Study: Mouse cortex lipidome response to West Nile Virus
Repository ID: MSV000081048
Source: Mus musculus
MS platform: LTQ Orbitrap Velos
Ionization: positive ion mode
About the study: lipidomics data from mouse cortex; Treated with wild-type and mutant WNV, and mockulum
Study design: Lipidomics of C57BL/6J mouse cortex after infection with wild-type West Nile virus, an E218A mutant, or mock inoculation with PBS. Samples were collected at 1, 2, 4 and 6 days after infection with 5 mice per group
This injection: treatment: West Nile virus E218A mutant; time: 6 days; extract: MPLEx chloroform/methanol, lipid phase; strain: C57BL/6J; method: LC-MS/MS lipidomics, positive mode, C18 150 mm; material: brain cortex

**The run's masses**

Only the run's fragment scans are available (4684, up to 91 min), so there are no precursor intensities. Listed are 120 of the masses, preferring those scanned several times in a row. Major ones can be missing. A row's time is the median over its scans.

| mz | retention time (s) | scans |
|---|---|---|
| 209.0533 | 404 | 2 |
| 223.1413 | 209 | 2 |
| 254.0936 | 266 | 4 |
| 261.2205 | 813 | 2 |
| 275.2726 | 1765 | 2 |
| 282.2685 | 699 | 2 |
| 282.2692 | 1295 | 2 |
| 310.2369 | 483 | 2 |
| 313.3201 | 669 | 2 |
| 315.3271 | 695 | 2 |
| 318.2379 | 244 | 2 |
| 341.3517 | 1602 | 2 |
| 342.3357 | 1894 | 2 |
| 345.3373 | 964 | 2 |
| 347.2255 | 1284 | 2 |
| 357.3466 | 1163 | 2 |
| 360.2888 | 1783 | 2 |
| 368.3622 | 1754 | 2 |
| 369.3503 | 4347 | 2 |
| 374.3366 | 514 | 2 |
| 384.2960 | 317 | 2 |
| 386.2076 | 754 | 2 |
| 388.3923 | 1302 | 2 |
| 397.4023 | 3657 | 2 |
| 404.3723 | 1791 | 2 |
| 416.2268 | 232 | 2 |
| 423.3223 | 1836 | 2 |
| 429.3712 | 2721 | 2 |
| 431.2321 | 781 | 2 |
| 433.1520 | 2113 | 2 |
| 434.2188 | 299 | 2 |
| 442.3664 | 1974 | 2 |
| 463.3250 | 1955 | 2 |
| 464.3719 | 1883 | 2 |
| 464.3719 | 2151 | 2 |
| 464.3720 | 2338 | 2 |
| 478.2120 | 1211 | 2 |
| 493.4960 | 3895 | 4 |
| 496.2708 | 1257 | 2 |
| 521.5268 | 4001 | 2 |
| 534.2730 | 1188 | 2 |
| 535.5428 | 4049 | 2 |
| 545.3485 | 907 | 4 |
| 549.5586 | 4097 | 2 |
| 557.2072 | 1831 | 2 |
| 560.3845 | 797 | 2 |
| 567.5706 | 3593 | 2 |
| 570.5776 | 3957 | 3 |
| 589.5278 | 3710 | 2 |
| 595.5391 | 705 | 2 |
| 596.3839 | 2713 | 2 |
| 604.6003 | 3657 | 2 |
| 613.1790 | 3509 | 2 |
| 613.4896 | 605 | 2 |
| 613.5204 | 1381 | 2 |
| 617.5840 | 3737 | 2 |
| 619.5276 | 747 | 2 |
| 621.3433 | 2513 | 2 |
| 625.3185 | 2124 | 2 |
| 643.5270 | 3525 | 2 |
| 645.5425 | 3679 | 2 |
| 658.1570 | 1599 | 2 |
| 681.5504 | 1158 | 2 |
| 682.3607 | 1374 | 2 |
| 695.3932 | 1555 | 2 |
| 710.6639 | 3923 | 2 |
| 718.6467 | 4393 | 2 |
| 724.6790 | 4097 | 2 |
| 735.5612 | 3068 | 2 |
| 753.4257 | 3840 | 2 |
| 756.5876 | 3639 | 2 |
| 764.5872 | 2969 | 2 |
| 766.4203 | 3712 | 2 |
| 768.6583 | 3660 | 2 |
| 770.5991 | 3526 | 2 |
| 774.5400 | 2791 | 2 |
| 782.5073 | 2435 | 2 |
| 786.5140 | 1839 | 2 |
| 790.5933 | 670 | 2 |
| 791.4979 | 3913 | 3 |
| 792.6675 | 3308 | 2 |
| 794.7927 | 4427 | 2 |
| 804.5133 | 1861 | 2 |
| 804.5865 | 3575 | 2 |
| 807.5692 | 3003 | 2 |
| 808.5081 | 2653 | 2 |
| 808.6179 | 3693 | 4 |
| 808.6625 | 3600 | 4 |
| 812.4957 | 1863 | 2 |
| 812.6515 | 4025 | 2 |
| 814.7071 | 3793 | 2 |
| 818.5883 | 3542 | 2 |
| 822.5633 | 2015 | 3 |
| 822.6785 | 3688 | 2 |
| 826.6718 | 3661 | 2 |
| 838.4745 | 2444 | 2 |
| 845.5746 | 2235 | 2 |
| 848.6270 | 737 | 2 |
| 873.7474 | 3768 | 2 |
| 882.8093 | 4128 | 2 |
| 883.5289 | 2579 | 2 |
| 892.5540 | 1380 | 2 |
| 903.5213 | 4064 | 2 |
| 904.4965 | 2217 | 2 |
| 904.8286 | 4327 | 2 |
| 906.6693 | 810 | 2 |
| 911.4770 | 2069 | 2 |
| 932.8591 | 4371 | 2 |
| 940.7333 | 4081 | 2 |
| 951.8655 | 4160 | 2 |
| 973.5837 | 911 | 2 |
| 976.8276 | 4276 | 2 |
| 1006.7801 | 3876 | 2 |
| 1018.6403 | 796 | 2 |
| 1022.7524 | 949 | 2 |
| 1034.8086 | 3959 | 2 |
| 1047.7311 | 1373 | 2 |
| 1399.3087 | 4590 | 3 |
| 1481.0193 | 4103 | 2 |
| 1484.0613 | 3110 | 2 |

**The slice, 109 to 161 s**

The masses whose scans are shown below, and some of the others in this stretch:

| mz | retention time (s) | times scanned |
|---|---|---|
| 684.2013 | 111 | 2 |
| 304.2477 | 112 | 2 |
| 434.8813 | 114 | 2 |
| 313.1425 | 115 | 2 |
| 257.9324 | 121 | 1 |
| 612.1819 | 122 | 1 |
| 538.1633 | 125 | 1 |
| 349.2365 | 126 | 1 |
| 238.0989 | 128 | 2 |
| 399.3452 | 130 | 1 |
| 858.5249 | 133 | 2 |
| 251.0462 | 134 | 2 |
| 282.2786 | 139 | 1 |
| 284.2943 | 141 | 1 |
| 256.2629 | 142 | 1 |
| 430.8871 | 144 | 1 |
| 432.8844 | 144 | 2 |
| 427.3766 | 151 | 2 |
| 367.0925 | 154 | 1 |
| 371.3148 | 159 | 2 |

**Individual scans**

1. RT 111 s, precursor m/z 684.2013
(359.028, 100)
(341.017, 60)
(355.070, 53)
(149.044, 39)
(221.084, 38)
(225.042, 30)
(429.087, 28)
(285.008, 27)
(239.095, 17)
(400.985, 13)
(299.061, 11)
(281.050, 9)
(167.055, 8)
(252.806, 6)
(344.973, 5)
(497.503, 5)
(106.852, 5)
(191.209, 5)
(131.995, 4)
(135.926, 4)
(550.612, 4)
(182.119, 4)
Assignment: Likely siloxane background ion. Confidence 0.95.

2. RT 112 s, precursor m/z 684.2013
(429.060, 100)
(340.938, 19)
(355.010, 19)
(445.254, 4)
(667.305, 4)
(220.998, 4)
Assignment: Likely siloxane background ion. A better scan would help confirm this. Confidence 0.93.

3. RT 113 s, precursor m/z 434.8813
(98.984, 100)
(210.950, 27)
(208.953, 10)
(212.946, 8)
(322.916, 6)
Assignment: Likely inorganic or metal-containing ion. Confidence 0.80.

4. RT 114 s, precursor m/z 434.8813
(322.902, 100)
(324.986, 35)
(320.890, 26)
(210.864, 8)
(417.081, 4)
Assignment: Likely inorganic or metal-containing ion. Confidence 0.80.

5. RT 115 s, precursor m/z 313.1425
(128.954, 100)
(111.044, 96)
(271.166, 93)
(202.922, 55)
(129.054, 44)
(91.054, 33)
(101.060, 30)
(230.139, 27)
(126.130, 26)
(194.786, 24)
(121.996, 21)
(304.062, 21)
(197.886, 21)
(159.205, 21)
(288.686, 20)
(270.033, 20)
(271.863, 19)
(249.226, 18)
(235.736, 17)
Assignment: Tentative composition C19H21O4+. A better scan would help confirm this.

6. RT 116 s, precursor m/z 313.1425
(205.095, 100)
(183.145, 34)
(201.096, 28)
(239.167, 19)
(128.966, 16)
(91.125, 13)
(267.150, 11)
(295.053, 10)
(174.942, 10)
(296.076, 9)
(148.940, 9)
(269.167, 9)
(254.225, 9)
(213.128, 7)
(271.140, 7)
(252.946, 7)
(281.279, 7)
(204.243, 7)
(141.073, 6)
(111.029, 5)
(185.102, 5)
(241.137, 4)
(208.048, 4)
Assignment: Tentative composition C19H21O4+. A better scan would help confirm this. Much of the strong signal is not assigned to this ion.

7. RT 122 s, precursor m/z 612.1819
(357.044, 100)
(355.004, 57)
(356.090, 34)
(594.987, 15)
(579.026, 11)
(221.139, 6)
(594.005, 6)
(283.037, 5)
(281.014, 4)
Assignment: Likely siloxane background ion. A better scan would help confirm this. Confidence 0.91.

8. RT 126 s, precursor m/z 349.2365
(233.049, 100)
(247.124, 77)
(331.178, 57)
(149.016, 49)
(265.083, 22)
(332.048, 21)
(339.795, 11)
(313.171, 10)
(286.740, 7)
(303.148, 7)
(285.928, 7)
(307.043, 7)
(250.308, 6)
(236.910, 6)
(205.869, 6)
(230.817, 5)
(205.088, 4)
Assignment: Tentative composition C21H33O4+. A better scan would help confirm this. Much of the strong signal is not assigned to this ion.

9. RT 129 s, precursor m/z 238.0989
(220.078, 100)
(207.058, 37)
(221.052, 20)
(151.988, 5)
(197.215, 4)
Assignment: Composition C13H17ClNO+; not identified further. A better scan would help confirm this. Much of the strong signal is not assigned to this ion.

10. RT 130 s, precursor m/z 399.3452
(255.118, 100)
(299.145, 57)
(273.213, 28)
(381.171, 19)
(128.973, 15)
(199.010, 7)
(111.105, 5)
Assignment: Composition C24H47O4+; not identified further. A better scan would help confirm this. Much of the strong signal is not assigned to this ion.

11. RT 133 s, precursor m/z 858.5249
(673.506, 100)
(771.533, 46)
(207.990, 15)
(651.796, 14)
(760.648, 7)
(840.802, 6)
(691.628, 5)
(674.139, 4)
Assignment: C46H78NNaO10P+; most likely C46H78NO10P as [M+Na]+. No structure assigned. A better scan would help confirm this. Confidence 0.91.
Fragment ions:
- 207.990 C7H6NaO4P+•

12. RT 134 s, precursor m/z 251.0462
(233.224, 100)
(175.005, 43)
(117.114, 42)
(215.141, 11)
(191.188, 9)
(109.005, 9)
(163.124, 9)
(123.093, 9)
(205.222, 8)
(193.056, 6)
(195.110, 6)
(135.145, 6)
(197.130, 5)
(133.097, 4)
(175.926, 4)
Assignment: Likely inorganic or metal-containing ion. A better scan would help confirm this. Confidence 0.78.

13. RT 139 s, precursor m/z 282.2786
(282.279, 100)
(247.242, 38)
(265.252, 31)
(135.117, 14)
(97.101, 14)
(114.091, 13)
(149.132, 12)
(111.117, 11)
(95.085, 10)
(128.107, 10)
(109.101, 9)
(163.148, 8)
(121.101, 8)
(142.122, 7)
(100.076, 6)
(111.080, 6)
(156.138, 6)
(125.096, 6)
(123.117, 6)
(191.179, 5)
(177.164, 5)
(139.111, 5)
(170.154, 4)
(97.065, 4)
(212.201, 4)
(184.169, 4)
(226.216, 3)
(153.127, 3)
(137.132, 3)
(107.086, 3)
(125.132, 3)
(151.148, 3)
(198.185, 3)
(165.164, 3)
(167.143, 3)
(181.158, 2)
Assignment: Tentatively the lipid FA 18:1 amide (C18H35NO, [M+H]+). Confidence 0.50.
Fragment ions:
- 95.085 C7H11+ loss of C11H25NO
- 97.065 C6H9O+ loss of C12H27N
- 97.101 C7H13+ loss of C11H23NO
- 100.076 C5H10NO+ loss of C13H26
- 107.086 C8H11+
- 109.101 C8H13+ loss of C10H23NO
- 111.080 C7H11O+ loss of C11H25N
- 111.117 C8H15+ loss of C10H21NO
- 114.091 C6H12NO+ loss of C12H24
- 121.101 C9H13+
- 123.117 C9H15+ loss of C9H21NO
- 125.096 C8H13O+ loss of C10H23N
- 125.132 C9H17+ loss of C9H19NO
- 128.107 C7H14NO+ loss of C11H22
- 135.117 C10H15+
- 137.132 C10H17+ loss of C8H19NO
- 139.111 C9H15O+ loss of C9H21N
- 142.122 C8H16NO+ loss of C10H20
- 149.132 C11H17+
- 151.148 C11H19+ loss of C7H17NO
- 153.127 C10H17O+ loss of C8H19N
- 156.138 C9H18NO+ loss of C9H18
- 165.164 C12H21+ loss of C6H15NO
- 167.143 C11H19O+ loss of C7H17N
- 170.154 C10H20NO+ loss of C8H16
- 181.158 C12H21O+ loss of C6H15N
- 184.169 C11H22NO+ loss of C7H14
- 198.185 C12H24NO+ loss of C6H12
- 212.201 C13H26NO+ loss of C5H10
- 226.216 C14H28NO+ loss of C4H8
- 247.242 C18H31+ loss of H2O + NH3
- 265.252 C18H33O+ loss of NH3
- 282.279 C18H36NO+ precursor

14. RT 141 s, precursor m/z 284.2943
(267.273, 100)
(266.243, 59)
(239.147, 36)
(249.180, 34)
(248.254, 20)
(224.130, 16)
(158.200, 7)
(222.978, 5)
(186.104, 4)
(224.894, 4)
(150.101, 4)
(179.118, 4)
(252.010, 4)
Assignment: Tentative composition C18H38NO+. Much of the strong signal is not assigned to this ion.

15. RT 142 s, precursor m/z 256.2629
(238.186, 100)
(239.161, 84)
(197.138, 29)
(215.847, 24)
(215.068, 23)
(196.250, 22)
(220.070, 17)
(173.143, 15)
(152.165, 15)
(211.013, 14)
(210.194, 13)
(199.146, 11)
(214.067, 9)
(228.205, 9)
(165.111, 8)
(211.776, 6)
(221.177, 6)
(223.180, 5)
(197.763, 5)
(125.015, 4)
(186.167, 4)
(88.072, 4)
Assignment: Tentative composition C16H34NO+. Much of the strong signal is not assigned to this ion.

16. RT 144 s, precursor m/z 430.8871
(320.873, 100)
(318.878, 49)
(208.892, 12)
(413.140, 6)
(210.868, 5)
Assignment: Likely inorganic or metal-containing ion. A better scan would help confirm this. Confidence 0.78.

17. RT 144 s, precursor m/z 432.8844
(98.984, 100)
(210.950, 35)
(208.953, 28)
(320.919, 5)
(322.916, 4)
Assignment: Likely inorganic or metal-containing ion. Confidence 0.80.

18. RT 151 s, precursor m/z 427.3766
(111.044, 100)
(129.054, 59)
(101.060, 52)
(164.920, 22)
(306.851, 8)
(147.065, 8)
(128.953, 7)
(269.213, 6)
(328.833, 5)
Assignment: C26H51O4+; most likely C26H50O4 as [M+H]+. No structure assigned. Confidence 0.97.
Fragment ions:
- 101.060 C5H9O2+
- 111.044 C6H7O2+
- 129.054 C6H9O3+
- 147.065 C6H11O4+
Structure candidates for C26H50O4 [M+H]+, most likely first:
- bis(8-methylnonyl) hexanedioate, CC(C)CCCCCCCOC(=O)CCCCC(=O)OCCCCCCCC(C)C (0.21)
- didecyl hexanedioate, CCCCCCCCCCOC(=O)CCCCC(=O)OCCCCCCCCCC (0.08)
- bis(5-methyl-2-propan-2-ylhexyl) hexanedioate, CC(C)CCC(COC(=O)CCCCC(=O)OCC(CCC(C)C)C(C)C)C(C)C (0.03)
- not listed (0.68)

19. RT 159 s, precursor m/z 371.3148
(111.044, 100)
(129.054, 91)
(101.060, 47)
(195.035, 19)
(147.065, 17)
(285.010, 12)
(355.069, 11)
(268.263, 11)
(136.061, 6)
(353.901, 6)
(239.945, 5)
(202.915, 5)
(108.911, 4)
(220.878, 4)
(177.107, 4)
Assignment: C22H43O4+; most likely C22H42O4 as [M+H]+. No structure assigned. Confidence 0.98.
Fragment ions:
- 101.060 C5H9O2+
- 111.044 C6H7O2+
- 129.054 C6H9O3+
- 147.065 C6H11O4+

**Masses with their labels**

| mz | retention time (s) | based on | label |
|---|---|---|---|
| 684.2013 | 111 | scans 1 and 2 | probably a siloxane background ion |
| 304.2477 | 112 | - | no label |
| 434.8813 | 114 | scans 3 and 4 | probably an inorganic or metal-containing ion |
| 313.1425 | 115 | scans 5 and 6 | tentatively C19H21O4+ |
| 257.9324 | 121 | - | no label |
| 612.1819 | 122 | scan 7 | probably a siloxane background ion |
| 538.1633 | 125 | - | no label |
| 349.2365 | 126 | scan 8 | tentatively C21H33O4+ (the spectrum may be mixed) |
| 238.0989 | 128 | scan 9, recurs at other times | probably C13H17ClNO+ (the spectrum may be mixed) (perhaps background, or a peak's tail) |
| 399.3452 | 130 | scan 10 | probably C24H47O4+ (the spectrum may be mixed) |
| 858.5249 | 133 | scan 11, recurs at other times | probably C46H78NO10P [M+Na]+ (perhaps background, or a peak's tail) |
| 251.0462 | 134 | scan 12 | probably an inorganic or metal-containing ion |
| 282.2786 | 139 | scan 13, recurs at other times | tentatively FA 18:1 amide, C18H35NO [M+H]+, usually a lab contaminant (perhaps background, or a peak's tail) |
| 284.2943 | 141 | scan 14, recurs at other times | tentatively C18H38NO+ (the spectrum may be mixed) (perhaps background, or a peak's tail) |
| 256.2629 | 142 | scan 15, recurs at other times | tentatively C16H34NO+ (the spectrum may be mixed) (perhaps background, or a peak's tail) |
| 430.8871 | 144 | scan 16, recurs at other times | probably an inorganic or metal-containing ion (perhaps background, or a peak's tail) |
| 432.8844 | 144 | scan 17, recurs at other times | probably an inorganic or metal-containing ion (perhaps background, or a peak's tail) |
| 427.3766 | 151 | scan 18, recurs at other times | probably C26H50O4 [M+H]+ (perhaps background, or a peak's tail) |
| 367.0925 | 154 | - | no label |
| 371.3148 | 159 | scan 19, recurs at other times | probably C22H42O4 [M+H]+ (perhaps background, or a peak's tail) |